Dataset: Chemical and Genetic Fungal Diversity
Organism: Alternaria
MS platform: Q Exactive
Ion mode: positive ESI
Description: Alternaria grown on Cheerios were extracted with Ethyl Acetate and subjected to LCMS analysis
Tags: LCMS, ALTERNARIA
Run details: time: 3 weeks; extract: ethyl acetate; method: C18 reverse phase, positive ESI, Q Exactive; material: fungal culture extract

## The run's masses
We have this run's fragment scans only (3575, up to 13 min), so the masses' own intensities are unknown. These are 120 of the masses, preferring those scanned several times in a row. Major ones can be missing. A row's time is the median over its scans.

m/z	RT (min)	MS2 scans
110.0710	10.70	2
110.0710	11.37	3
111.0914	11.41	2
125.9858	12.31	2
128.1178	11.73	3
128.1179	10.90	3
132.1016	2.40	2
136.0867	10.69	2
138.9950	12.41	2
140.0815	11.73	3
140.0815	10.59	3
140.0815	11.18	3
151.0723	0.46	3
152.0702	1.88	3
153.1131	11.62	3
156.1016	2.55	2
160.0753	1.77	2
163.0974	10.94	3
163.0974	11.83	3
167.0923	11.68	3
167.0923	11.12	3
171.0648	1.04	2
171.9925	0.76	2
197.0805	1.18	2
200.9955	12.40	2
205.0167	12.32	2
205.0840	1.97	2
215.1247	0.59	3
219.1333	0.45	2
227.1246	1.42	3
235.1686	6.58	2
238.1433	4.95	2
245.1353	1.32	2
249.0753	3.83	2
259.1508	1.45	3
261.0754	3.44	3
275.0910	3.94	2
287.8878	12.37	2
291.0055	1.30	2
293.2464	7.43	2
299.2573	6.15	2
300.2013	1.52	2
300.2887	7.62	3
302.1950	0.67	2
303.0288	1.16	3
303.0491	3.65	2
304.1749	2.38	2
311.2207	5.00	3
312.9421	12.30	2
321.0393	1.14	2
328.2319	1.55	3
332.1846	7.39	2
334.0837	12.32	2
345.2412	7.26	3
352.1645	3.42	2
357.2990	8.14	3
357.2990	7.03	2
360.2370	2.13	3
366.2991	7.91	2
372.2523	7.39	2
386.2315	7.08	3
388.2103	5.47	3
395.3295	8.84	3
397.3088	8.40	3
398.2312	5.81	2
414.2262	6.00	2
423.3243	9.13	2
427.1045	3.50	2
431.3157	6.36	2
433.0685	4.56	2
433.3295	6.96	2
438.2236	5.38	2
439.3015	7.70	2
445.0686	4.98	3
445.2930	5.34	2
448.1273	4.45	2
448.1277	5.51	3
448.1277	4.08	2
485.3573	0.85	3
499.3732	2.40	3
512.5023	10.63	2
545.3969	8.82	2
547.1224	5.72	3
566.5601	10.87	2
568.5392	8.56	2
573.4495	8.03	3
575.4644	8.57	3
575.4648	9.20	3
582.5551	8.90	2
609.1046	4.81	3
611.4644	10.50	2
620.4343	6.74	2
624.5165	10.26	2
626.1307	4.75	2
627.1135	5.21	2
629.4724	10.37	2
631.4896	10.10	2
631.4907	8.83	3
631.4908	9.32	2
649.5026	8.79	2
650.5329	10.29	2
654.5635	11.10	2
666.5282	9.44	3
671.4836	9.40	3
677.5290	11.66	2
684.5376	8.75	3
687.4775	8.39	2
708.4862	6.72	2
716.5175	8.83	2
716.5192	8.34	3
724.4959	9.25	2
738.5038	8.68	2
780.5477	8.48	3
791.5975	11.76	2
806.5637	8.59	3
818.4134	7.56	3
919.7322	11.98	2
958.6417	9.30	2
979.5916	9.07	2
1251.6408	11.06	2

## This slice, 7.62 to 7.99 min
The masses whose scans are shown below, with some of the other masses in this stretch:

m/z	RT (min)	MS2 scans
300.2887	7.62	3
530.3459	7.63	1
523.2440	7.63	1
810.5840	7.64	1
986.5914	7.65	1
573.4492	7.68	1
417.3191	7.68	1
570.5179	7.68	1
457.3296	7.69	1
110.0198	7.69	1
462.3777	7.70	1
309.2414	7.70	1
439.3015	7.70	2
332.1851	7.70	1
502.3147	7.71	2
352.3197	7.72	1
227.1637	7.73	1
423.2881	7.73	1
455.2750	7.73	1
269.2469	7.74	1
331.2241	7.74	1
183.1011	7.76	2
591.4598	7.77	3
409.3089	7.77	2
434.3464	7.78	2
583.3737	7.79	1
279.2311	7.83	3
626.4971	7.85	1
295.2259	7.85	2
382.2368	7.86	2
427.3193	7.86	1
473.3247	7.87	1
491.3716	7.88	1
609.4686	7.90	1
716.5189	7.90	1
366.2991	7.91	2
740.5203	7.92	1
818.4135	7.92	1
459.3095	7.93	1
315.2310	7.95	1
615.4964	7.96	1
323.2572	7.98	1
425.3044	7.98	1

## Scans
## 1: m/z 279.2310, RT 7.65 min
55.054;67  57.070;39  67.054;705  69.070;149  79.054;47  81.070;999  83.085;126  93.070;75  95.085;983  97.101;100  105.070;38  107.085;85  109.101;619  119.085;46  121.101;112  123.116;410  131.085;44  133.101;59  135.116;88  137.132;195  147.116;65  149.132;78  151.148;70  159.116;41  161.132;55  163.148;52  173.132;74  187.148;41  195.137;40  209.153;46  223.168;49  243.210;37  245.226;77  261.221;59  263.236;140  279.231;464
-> Composition C18H31O2+; not identified further. Estimated probability 1.00. Likely class: Fatty Acyls.
Peaks:
55.054: C4H7+
67.054: C5H7+
69.070: C5H9+
79.054: C6H7+
81.070: C6H9+ loss of C12H22O2
83.085: C6H11+ loss of C12H20O2
93.070: C7H9+ loss of C11H22O2
95.085: C7H11+ loss of C11H20O2
97.101: C7H13+ loss of C11H18O2
107.085: C8H11+ loss of C10H20O2
109.101: C8H13+ loss of C10H18O2
119.085: C9H11+ loss of C9H20O2
123.116: C9H15+ loss of C9H16O2
131.085: C10H11+
133.101: C10H13+ loss of C8H18O2
135.116: C10H15+ loss of C8H16O2
137.132: C10H17+ loss of C8H14O2
147.116: C11H15+ loss of C7H16O2
149.132: C11H17+ loss of C7H14O2
151.148: C11H19+ loss of C7H12O2
161.132: C12H17+ loss of C6H14O2
163.148: C12H19+ loss of C6H12O2
195.137: C12H19O2+ loss of C6H12
209.153: C13H21O2+ loss of C5H10
223.168: C14H23O2+ loss of C4H8
261.221: C18H29O+ loss of H2O
279.231: C18H31O2+ (precursor)

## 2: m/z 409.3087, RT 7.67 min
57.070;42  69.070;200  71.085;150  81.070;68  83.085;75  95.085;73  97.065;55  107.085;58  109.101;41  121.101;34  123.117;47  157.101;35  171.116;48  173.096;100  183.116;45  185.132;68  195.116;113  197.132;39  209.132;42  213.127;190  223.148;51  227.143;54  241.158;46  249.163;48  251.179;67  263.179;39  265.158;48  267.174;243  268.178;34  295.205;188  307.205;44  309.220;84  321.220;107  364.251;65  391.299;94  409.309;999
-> Ion formula probably C28H41O2+. A better scan would help confirm this. Estimated probability 0.80.
Peaks:
57.070: C4H9+
69.070: C5H9+
71.085: C5H11+
81.070: C6H9+
83.085: C6H11+
95.085: C7H11+
97.065: C6H9O+
107.085: C8H11+
109.101: C8H13+
123.117: C9H15+
157.101: C12H13+
171.116: C13H15+
173.096: C12H13O+
183.116: C14H15+
185.132: C14H17+
195.116: C15H15+
197.132: C15H17+
209.132: C16H17+
213.127: C15H17O+ loss of C13H24O
223.148: C17H19+ loss of C11H22O2
227.143: C16H19O+ loss of C12H22O
241.158: C17H21O+ loss of C11H20O
249.163: C19H21+ loss of C9H20O2
251.179: C19H23+ loss of C9H18O2
263.179: C20H23+ loss of C8H18O2
265.158: C19H21O+ loss of C9H20O
267.174: C19H23O+ loss of C9H18O
295.205: C21H27O+ loss of C7H14O
307.205: C22H27O+ loss of C6H14O
309.220: C22H29O+ loss of C6H12O
321.220: C23H29O+ loss of C5H12O
391.299: C28H39O+ loss of H2O
409.309: C28H41O2+ (precursor)

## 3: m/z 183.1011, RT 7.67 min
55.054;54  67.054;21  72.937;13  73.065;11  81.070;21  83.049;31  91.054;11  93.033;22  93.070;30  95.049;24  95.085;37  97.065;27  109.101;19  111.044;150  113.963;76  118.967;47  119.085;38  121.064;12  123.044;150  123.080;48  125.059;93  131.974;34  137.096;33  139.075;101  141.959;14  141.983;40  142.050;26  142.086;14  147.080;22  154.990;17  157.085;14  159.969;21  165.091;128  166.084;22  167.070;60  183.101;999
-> Ion C10H15O3+, likely [M+H]+ of C10H14O3; structure open. Estimated probability 0.87.
Peaks:
55.054: C4H7+ loss of C6H8O3
67.054: C5H7+ loss of C5H8O3
73.065: C4H9O+ loss of C6H6O2
81.070: C6H9+ loss of C4H6O3
83.049: C5H7O+ loss of C5H8O2
91.054: C7H7+ loss of C3H8O3
93.033: C6H5O+ loss of C4H10O2
93.070: C7H9+ loss of C3H6O3
95.049: C6H7O+ loss of C4H8O2
95.085: C7H11+ loss of C3H4O3
97.065: C6H9O+ loss of C4H6O2
109.101: C8H13+ loss of C2H2O3
111.044: C6H7O2+ loss of C4H8O
119.085: C9H11+ loss of CH2O2 + H2O
121.064: C8H9O+ loss of C2H6O2
123.044: C7H7O2+ loss of C3H8O
123.080: C8H11O+ loss of C2H4O2
125.059: C7H9O2+ loss of C3H6O
137.096: C9H13O+ loss of CH2O2
139.075: C8H11O2+ loss of C2H4O
147.080: C10H11O+ loss of 2 H2O
157.085: C8H13O3+ loss of C2H2
165.091: C10H13O2+ loss of H2O
167.070: C9H11O3+ loss of CH4
183.101: C10H15O3+ (precursor)

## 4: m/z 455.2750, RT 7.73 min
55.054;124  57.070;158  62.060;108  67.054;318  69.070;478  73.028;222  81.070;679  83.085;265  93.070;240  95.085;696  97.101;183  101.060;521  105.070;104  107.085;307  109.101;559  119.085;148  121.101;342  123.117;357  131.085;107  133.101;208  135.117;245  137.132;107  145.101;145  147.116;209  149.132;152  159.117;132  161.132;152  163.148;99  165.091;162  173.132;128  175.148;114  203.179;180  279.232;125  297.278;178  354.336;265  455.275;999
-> Ion formula probably C26H40NaO5+. This ion alone may not settle the call. Estimated probability 0.59.
Peaks:
55.054: C4H7+
57.070: C4H9+
67.054: C5H7+
69.070: C5H9+
73.028: C3H5O2+
81.070: C6H9+
83.085: C6H11+
93.070: C7H9+
95.085: C7H11+
97.101: C7H13+
101.060: C5H9O2+
105.070: C8H9+
107.085: C8H11+
109.101: C8H13+
119.085: C9H11+
123.117: C9H15+
131.085: C10H11+
133.101: C10H13+
135.117: C10H15+
137.132: C10H17+
145.101: C11H13+
147.116: C11H15+
149.132: C11H17+
159.117: C12H15+
161.132: C12H17+
163.148: C12H19+
165.091: C10H13O2+
173.132: C13H17+
175.148: C13H19+
203.179: C15H23+
297.278: C19H37O2+ loss of C7H3NaO3
455.275: C26H40NaO5+ (precursor)

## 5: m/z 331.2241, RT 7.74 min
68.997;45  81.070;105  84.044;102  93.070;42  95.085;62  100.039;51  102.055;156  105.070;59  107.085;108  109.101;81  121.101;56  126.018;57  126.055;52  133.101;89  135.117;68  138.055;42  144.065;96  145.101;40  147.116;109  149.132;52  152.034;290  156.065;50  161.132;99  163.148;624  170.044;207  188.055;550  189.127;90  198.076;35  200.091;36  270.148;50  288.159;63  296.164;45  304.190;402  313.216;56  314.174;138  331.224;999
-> Fragments with one fitting formula: 163.148 C12H19+, 161.132 C12H17+, 156.065 C7H10NO3+, 149.132 C11H17+, 147.116 C11H15+, 144.065 C6H10NO3+, 135.117 C10H15+, 133.101 C10H13+, 126.055 C6H8NO2+, 126.018 C5H4NO3+, 109.101 C8H13+, 107.085 C8H11+, 105.070 C8H9+, 102.055 C4H8NO2+, 100.039 C4H6NO2+, 95.085 C7H11+, 93.070 C7H9+, 84.044 C4H6NO+, 81.070 C6H9+.

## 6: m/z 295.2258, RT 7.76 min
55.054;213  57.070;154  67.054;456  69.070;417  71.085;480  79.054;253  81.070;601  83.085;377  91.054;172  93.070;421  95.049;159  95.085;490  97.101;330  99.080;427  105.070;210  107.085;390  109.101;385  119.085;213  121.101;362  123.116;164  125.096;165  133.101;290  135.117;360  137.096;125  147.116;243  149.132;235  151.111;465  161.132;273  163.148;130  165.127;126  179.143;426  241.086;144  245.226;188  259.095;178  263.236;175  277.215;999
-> Composition C18H31O3+; not identified further. Estimated probability 1.00.
Peaks:
55.054: C4H7+
57.070: C4H9+
67.054: C5H7+
69.070: C5H9+
71.085: C5H11+
79.054: C6H7+
81.070: C6H9+
83.085: C6H11+
91.054: C7H7+
93.070: C7H9+
95.049: C6H7O+
95.085: C7H11+
97.101: C7H13+ loss of C11H18O3
99.080: C6H11O+ loss of C12H20O2
105.070: C8H9+ loss of C10H22O3
107.085: C8H11+ loss of C10H20O3
109.101: C8H13+ loss of C10H18O3
119.085: C9H11+ loss of C9H20O3
123.116: C9H15+ loss of C9H16O3
125.096: C8H13O+ loss of C10H18O2
133.101: C10H13+ loss of C8H18O3
135.117: C10H15+ loss of C8H16O3
137.096: C9H13O+ loss of C9H18O2
147.116: C11H15+ loss of C7H16O3
149.132: C11H17+ loss of C7H14O3
151.111: C10H15O+ loss of C8H16O2
161.132: C12H17+ loss of C6H14O3
163.148: C12H19+ loss of C6H12O3
165.127: C11H17O+ loss of C7H14O2
179.143: C12H19O+ loss of C6H12O2
277.215: C18H29O2+ loss of H2O

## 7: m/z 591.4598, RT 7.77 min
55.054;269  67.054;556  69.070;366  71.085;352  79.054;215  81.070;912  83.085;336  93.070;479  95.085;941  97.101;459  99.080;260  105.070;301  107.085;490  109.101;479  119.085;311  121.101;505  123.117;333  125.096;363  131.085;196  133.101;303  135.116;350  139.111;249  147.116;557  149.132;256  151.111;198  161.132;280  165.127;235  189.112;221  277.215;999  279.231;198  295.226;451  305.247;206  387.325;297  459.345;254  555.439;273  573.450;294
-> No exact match. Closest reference: a known compound, CC(=O)OC(C)(C)C1CCC(C)(C2CCC3(C)C2CCC2C4(C)CCC(O)C(C)(C)C4CCC23C)O1 ([M+H]+ 503.4095), shifted by +88.0524 (+C4H8O2). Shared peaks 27, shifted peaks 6. That gives C36H62O6 ([M+H]+). The link is tentative.
Peaks:
55.054: C4H7+
67.054: C5H7+
69.070: C5H9+
81.070: C6H9+
83.085: C6H11+
93.070: C7H9+
95.085: C7H11+
97.101: C7H13+
99.080: C6H11O+
105.070: C8H9+
107.085: C8H11+
109.101: C8H13+
119.085: C9H11+
123.117: C9H15+
133.101: C10H13+
135.116: C10H15+
147.116: C11H15+
149.132: C11H17+
161.132: C12H17+
277.215: C18H29O2+
279.231: C18H31O2+
295.226: C18H31O3+
305.247: C20H33O2+
555.439: C36H59O4+ loss of 2 H2O
573.450: C36H61O5+ loss of H2O

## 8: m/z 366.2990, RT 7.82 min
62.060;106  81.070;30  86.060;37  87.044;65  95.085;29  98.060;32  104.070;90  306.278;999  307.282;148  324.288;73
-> Ion C22H40NO3+, likely [M+H]+ of C22H39NO3; structure open. Estimated probability 0.84. Likely class: Fatty Acyls.
Peaks:
62.060: C2H8NO+
87.044: C4H7O2+
104.070: C4H10NO2+
306.278: C20H36NO+ loss of C2H4O2
324.288: C20H38NO2+ loss of C2H2O
Ranked candidates for C22H39NO3 [M+H]+:
CCCCCC=CCC=CCCCCCCCC(=O)NCCOC(C)=O (in silico): 0.22
other: 0.78

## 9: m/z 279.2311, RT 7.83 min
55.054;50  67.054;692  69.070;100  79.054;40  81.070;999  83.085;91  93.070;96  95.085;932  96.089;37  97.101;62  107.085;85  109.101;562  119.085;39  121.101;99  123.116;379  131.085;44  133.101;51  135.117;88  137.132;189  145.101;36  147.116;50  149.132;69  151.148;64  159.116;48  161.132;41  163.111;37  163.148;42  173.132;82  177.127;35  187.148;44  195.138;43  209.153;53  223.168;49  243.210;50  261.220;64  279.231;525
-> Composition C18H31O2+; not identified further. Estimated probability 1.00. Likely class: Fatty Acyls.
Peaks:
55.054: C4H7+
67.054: C5H7+
69.070: C5H9+
79.054: C6H7+
81.070: C6H9+ loss of C12H22O2
83.085: C6H11+ loss of C12H20O2
93.070: C7H9+ loss of C11H22O2
95.085: C7H11+ loss of C11H20O2
97.101: C7H13+ loss of C11H18O2
107.085: C8H11+ loss of C10H20O2
109.101: C8H13+ loss of C10H18O2
123.116: C9H15+ loss of C9H16O2
131.085: C10H11+
133.101: C10H13+ loss of C8H18O2
135.117: C10H15+ loss of C8H16O2
137.132: C10H17+ loss of C8H14O2
147.116: C11H15+ loss of C7H16O2
149.132: C11H17+ loss of C7H14O2
151.148: C11H19+ loss of C7H12O2
161.132: C12H17+ loss of C6H14O2
163.148: C12H19+ loss of C6H12O2
195.138: C12H19O2+ loss of C6H12
209.153: C13H21O2+ loss of C5H10
223.168: C14H23O2+ loss of C4H8
243.210: C18H27+ loss of 2 H2O
261.220: C18H29O+ loss of H2O
279.231: C18H31O2+ (precursor)

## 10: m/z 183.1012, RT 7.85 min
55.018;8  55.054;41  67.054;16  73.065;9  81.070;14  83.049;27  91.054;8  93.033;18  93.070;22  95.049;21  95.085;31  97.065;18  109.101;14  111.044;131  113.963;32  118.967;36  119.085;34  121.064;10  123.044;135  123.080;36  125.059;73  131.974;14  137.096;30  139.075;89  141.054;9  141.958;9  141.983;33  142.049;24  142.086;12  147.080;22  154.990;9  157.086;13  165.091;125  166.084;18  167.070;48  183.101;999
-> Composition C10H15O3+; not identified further. Estimated probability 1.00.
Peaks:
55.018: C3H3O+ loss of C7H12O2
55.054: C4H7+ loss of C6H8O3
67.054: C5H7+ loss of C5H8O3
73.065: C4H9O+ loss of C6H6O2
81.070: C6H9+ loss of C4H6O3
83.049: C5H7O+ loss of C5H8O2
91.054: C7H7+ loss of C3H8O3
93.033: C6H5O+ loss of C4H10O2
93.070: C7H9+ loss of C3H6O3
95.049: C6H7O+ loss of C4H8O2
95.085: C7H11+ loss of C3H4O3
97.065: C6H9O+ loss of C4H6O2
109.101: C8H13+ loss of C2H2O3
111.044: C6H7O2+ loss of C4H8O
119.085: C9H11+ loss of CH2O2 + H2O
121.064: C8H9O+ loss of C2H6O2
123.044: C7H7O2+ loss of C3H8O
123.080: C8H11O+ loss of C2H4O2
125.059: C7H9O2+ loss of C3H6O
137.096: C9H13O+ loss of CH2O2
139.075: C8H11O2+ loss of C2H4O
141.054: C7H9O3+ loss of C3H6
147.080: C10H11O+ loss of 2 H2O
157.086: C8H13O3+ loss of C2H2
165.091: C10H13O2+ loss of H2O
167.070: C9H11O3+ loss of CH4
183.101: C10H15O3+ (precursor)

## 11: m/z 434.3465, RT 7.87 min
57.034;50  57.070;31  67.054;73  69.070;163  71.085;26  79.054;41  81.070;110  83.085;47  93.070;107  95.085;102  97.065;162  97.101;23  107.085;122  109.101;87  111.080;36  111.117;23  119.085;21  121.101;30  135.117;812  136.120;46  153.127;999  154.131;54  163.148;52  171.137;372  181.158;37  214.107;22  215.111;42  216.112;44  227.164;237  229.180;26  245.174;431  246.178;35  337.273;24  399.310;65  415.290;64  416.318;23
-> Ion formula probably C23H48NO6+.
Peaks:
57.034: C3H5O+
67.054: C5H7+
69.070: C5H9+
79.054: C6H7+
81.070: C6H9+
83.085: C6H11+
93.070: C7H9+
95.085: C7H11+
97.065: C6H9O+
107.085: C8H11+
109.101: C8H13+
135.117: C10H15+
153.127: C10H17O+
163.148: C12H19+
171.137: C10H19O2+
227.164: C13H23O3+
245.174: C13H25O4+ loss of C10H23NO2
399.310: C23H43O5+ loss of H2O + NH3

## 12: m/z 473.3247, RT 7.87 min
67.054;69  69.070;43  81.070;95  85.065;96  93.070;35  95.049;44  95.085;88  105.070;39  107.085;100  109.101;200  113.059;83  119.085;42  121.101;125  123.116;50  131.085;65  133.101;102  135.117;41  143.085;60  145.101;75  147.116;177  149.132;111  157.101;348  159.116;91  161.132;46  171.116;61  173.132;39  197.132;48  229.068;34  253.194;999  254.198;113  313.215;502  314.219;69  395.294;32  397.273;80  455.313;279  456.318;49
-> Composition C29H45O5+; not identified further. Estimated probability 1.00.
Peaks:
67.054: C5H7+
69.070: C5H9+
81.070: C6H9+
85.065: C5H9O+
95.049: C6H7O+
95.085: C7H11+
107.085: C8H11+
109.101: C8H13+
113.059: C6H9O2+
119.085: C9H11+
123.116: C9H15+
131.085: C10H11+
133.101: C10H13+
135.117: C10H15+
143.085: C11H11+
145.101: C11H13+
147.116: C11H15+
149.132: C11H17+
157.101: C12H13+
159.116: C12H15+
161.132: C12H17+
171.116: C13H15+
197.132: C15H17+
253.194: C19H25+
313.215: C21H29O2+ loss of C8H16O3
397.273: C26H37O3+ loss of C3H8O2
455.313: C29H43O4+ loss of H2O

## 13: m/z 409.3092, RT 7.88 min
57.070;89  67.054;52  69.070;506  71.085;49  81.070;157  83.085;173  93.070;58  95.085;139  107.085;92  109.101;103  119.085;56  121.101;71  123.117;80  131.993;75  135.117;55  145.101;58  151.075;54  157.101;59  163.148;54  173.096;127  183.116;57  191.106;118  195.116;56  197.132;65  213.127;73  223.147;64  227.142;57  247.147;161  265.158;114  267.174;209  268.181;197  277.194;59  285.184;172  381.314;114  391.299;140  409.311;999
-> Ion formula probably C28H41O2+. Estimated probability 0.81.
Peaks:
57.070: C4H9+
67.054: C5H7+
69.070: C5H9+
71.085: C5H11+
81.070: C6H9+
83.085: C6H11+
93.070: C7H9+
95.085: C7H11+
107.085: C8H11+
109.101: C8H13+
119.085: C9H11+
123.117: C9H15+
135.117: C10H15+
145.101: C11H13+
151.075: C9H11O2+
157.101: C12H13+
163.148: C12H19+
173.096: C12H13O+
183.116: C14H15+
191.106: C12H15O2+
195.116: C15H15+
197.132: C15H17+
213.127: C15H17O+ loss of C13H24O
223.147: C17H19+ loss of C11H22O2
227.142: C16H19O+ loss of C12H22O
265.158: C19H21O+ loss of C9H20O
267.174: C19H23O+ loss of C9H18O
268.181: C19H24O+•
277.194: C21H25+ loss of C7H16O2
285.184: C19H25O2+ loss of C9H16
381.314: C27H41O+ loss of CO
391.299: C28H39O+ loss of H2O
409.311: C28H41O2+ (precursor)

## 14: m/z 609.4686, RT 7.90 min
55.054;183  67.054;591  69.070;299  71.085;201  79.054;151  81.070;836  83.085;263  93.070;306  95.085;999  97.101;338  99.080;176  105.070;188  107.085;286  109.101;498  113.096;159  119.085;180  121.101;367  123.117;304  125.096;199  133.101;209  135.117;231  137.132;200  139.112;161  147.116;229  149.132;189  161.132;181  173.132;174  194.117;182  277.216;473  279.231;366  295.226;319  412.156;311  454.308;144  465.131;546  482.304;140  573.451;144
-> Fragments with one fitting formula: 173.132 C13H17+, 161.132 C12H17+, 149.132 C11H17+, 147.116 C11H15+, 139.112 C9H15O+, 137.132 C10H17+, 135.117 C10H15+, 133.101 C10H13+, 125.096 C8H13O+, 123.117 C9H15+, 119.085 C9H11+, 113.096 C7H13O+, 109.101 C8H13+, 107.085 C8H11+, 105.070 C8H9+, 99.080 C6H11O+, 97.101 C7H13+, 95.085 C7H11+, 93.070 C7H9+, 83.085 C6H11+, 81.070 C6H9+, 79.054 C6H7+, 71.085 C5H11+, 69.070 C5H9+, 67.054 C5H7+, 55.054 C4H7+. Tentative formulas, best first: C34H66NaO7+ 0.09.

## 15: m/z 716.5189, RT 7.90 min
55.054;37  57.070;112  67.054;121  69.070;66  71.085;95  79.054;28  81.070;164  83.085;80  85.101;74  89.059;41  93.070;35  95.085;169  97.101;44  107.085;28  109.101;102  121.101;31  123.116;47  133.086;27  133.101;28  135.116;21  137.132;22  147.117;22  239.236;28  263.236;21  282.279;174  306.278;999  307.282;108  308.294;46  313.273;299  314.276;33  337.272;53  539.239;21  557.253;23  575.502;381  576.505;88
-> Fragments are those of a phosphatidylethanolamine. Mass fits PE 34:2, C39H74NO8P, as [M+H]+. Sum composition; the individual chains are not resolved.
Peaks:
57.070: C4H9+
67.054: C5H7+
69.070: C5H9+
71.085: C5H11+
81.070: C6H9+
83.085: C6H11+
85.101: C6H13+
95.085: C7H11+
97.101: C7H13+
109.101: C8H13+
123.116: C9H15+
282.279: C18H36NO+
306.278: C20H36NO+
308.294: C20H38NO+
313.273: C19H37O3+
337.272: C21H37O3+
575.502: C37H67O4+ loss of C2H8NO4P

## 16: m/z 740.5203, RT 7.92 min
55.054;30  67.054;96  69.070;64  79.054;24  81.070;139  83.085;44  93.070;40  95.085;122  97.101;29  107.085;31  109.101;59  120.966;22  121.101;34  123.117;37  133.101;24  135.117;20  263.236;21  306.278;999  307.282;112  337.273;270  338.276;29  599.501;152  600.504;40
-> Ion C41H75NO8P+, likely [M+H]+ of C41H74NO8P; structure open. Estimated probability 0.99. Likely class: Glycerophospholipids.
Peaks:
67.054: C5H7+
69.070: C5H9+
81.070: C6H9+
83.085: C6H11+
95.085: C7H11+
109.101: C8H13+
306.278: C20H36NO+
337.273: C21H37O3+
599.501: C39H67O4+ loss of C2H8NO4P

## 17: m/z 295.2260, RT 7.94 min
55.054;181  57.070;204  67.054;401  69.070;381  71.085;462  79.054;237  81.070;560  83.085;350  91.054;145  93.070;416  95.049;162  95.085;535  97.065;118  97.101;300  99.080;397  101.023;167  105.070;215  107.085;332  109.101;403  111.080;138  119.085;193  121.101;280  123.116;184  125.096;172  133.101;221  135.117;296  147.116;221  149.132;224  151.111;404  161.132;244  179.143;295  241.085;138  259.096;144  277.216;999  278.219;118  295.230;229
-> Composition C18H31O3+; not identified further. Estimated probability 1.00. Likely class: Fatty Acyls.
Peaks:
55.054: C4H7+
57.070: C4H9+
67.054: C5H7+
69.070: C5H9+
71.085: C5H11+
79.054: C6H7+
81.070: C6H9+
83.085: C6H11+
91.054: C7H7+
93.070: C7H9+
95.049: C6H7O+
95.085: C7H11+
97.065: C6H9O+ loss of C12H22O2
97.101: C7H13+ loss of C11H18O3
99.080: C6H11O+ loss of C12H20O2
101.023: C4H5O3+ loss of C14H26
105.070: C8H9+ loss of C10H22O3
107.085: C8H11+ loss of C10H20O3
109.101: C8H13+ loss of C10H18O3
111.080: C7H11O+ loss of C11H20O2
119.085: C9H11+ loss of C9H20O3
123.116: C9H15+ loss of C9H16O3
125.096: C8H13O+ loss of C10H18O2
133.101: C10H13+ loss of C8H18O3
135.117: C10H15+ loss of C8H16O3
147.116: C11H15+ loss of C7H16O3
149.132: C11H17+ loss of C7H14O3
151.111: C10H15O+ loss of C8H16O2
161.132: C12H17+ loss of C6H14O3
179.143: C12H19O+ loss of C6H12O2
277.216: C18H29O2+ loss of H2O

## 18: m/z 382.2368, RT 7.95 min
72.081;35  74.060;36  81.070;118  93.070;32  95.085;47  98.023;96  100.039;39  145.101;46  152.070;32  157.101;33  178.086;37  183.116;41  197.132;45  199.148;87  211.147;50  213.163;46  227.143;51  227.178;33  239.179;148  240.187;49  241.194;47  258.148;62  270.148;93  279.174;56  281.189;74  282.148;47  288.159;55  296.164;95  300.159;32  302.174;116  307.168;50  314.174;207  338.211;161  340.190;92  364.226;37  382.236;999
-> Composition C24H32NO3+; not identified further. Estimated probability 1.00.
Peaks:
72.081: C4H10N+
74.060: C3H8NO+
81.070: C6H9+
93.070: C7H9+
95.085: C7H11+
98.023: C4H4NO2+
100.039: C4H6NO2+
145.101: C11H13+
152.070: C8H10NO2+
157.101: C12H13+
178.086: C10H12NO2+
183.116: C14H15+ loss of C10H17NO3
197.132: C15H17+ loss of C9H15NO3
199.148: C15H19+ loss of C9H13NO3
211.147: C16H19+ loss of C8H13NO3
213.163: C16H21+ loss of C8H11NO3
227.143: C16H19O+ loss of C8H13NO2
227.178: C17H23+ loss of C7H9NO3
239.179: C18H23+ loss of C6H9NO3
240.187: C18H24+•
241.194: C18H25+ loss of C6H7NO3
258.148: C16H20NO2+ loss of C8H12O
270.148: C17H20NO2+ loss of C7H12O
279.174: C20H23O+ loss of C4H9NO2
281.189: C20H25O+ loss of C4H7NO2
282.148: C18H20NO2+ loss of C6H12O
288.159: C17H22NO3+ loss of C7H10
296.164: C19H22NO2+ loss of C5H10O
300.159: C18H22NO3+ loss of C6H10
302.174: C18H24NO3+ loss of C6H8
307.168: C21H23O2+ loss of C3H9NO
314.174: C19H24NO3+ loss of C5H8
338.211: C22H28NO2+ loss of C2H4O
340.190: C21H26NO3+ loss of C3H6
364.226: C24H30NO2+ loss of H2O
382.236: C24H32NO3+ (precursor)

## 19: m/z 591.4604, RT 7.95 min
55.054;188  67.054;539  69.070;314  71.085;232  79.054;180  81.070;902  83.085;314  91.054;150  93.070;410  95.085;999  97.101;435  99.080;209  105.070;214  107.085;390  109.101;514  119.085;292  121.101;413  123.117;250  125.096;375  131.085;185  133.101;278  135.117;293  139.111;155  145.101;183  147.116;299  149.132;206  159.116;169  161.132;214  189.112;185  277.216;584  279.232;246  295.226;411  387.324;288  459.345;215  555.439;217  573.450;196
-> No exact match. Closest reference: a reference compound, CC(=O)OC(C)(C)C1CCC(C)(C2CCC3(C)C2CCC2C4(C)CCC(O)C(C)(C)C4CCC23C)O1 ([M+H]+ 503.4095), shifted by +88.0524 (+C4H8O2). 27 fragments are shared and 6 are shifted. That gives C36H62O6 ([M+H]+). Treat the relationship as a lead only.
Peaks:
55.054: C4H7+
67.054: C5H7+
69.070: C5H9+
81.070: C6H9+
83.085: C6H11+
91.054: C7H7+
93.070: C7H9+
95.085: C7H11+
97.101: C7H13+
99.080: C6H11O+
105.070: C8H9+
107.085: C8H11+
109.101: C8H13+
119.085: C9H11+
123.117: C9H15+
133.101: C10H13+
135.117: C10H15+
145.101: C11H13+
147.116: C11H15+
149.132: C11H17+
159.116: C12H15+
161.132: C12H17+
277.216: C18H29O2+
279.232: C18H31O2+
295.226: C18H31O3+
555.439: C36H59O4+ loss of 2 H2O
573.450: C36H61O5+ loss of H2O

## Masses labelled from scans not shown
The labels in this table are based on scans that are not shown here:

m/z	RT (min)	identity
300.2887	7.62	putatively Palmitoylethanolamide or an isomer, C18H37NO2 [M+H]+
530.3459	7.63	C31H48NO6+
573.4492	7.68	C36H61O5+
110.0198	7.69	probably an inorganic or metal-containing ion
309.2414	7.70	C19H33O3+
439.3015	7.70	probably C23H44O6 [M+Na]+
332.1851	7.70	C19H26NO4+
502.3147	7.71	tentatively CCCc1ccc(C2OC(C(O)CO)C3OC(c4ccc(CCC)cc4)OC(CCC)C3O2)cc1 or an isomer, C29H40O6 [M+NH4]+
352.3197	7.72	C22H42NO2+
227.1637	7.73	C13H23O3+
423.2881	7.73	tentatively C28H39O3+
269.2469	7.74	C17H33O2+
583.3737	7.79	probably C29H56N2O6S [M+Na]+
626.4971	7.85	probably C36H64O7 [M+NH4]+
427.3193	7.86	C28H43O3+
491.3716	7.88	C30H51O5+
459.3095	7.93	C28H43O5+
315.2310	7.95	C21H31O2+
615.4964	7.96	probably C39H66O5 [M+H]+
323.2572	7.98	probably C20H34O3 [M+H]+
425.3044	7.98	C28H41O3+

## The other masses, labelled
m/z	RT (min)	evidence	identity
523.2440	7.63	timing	probably [M+K]+ of the molecule that gives 502.3147 (C29H40O6)
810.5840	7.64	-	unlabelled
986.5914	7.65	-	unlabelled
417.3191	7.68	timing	probably [M+H]+ of the molecule that gives 439.3015 (C23H44O6)
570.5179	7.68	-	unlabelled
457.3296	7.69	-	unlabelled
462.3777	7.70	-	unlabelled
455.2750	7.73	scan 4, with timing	tentatively C26H40NaO5+, though it may just be [M+K]+ of the molecule that gives 439.3015 (C23H44O6)
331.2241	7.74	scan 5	unlabelled
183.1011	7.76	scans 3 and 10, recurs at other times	probably C10H14O3 [M+H]+ (perhaps background, or a peak's tail)
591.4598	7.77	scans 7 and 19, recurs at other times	probably C36H62O6 [M+H]+ (perhaps background, or a peak's tail)
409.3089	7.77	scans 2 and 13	tentatively C28H41O2+
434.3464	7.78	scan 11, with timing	probably [M+NH4]+ of the molecule that gives 439.3015 (C23H44O6)
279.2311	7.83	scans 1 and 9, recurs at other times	C18H31O2+ (perhaps background, or a peak's tail)
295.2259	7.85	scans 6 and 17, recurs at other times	C18H31O3+ (perhaps background, or a peak's tail)
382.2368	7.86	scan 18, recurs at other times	C24H32NO3+ (perhaps background, or a peak's tail)
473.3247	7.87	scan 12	C29H45O5+
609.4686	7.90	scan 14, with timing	probably [M+H]+ of the molecule that gives 626.4971 (C36H64O7)
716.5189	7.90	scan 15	PE 34:2, C39H74NO8P [M+H]+
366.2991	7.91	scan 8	probably C22H39NO3 [M+H]+
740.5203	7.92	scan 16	probably C41H74NO8P [M+H]+
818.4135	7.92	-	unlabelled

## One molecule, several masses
- At 7.70 min, 3 masses probably come from one molecule, C23H44O6: 439.3015 [M+Na]+, 417.3191 [M+H]+ and 434.3464 [M+NH4]+.
- At 7.71 min, 2 masses probably come from one molecule, tentatively CCCc1ccc(C2OC(C(O)CO)C3OC(c4ccc(CCC)cc4)OC(CCC)C3O2)cc1 or an isomer (C29H40O6): 502.3147 [M+NH4]+ and 523.2440 [M+K]+.
- At 7.85 min, 2 masses probably come from one molecule, C36H64O7: 626.4971 [M+NH4]+ and 609.4686 [M+H]+.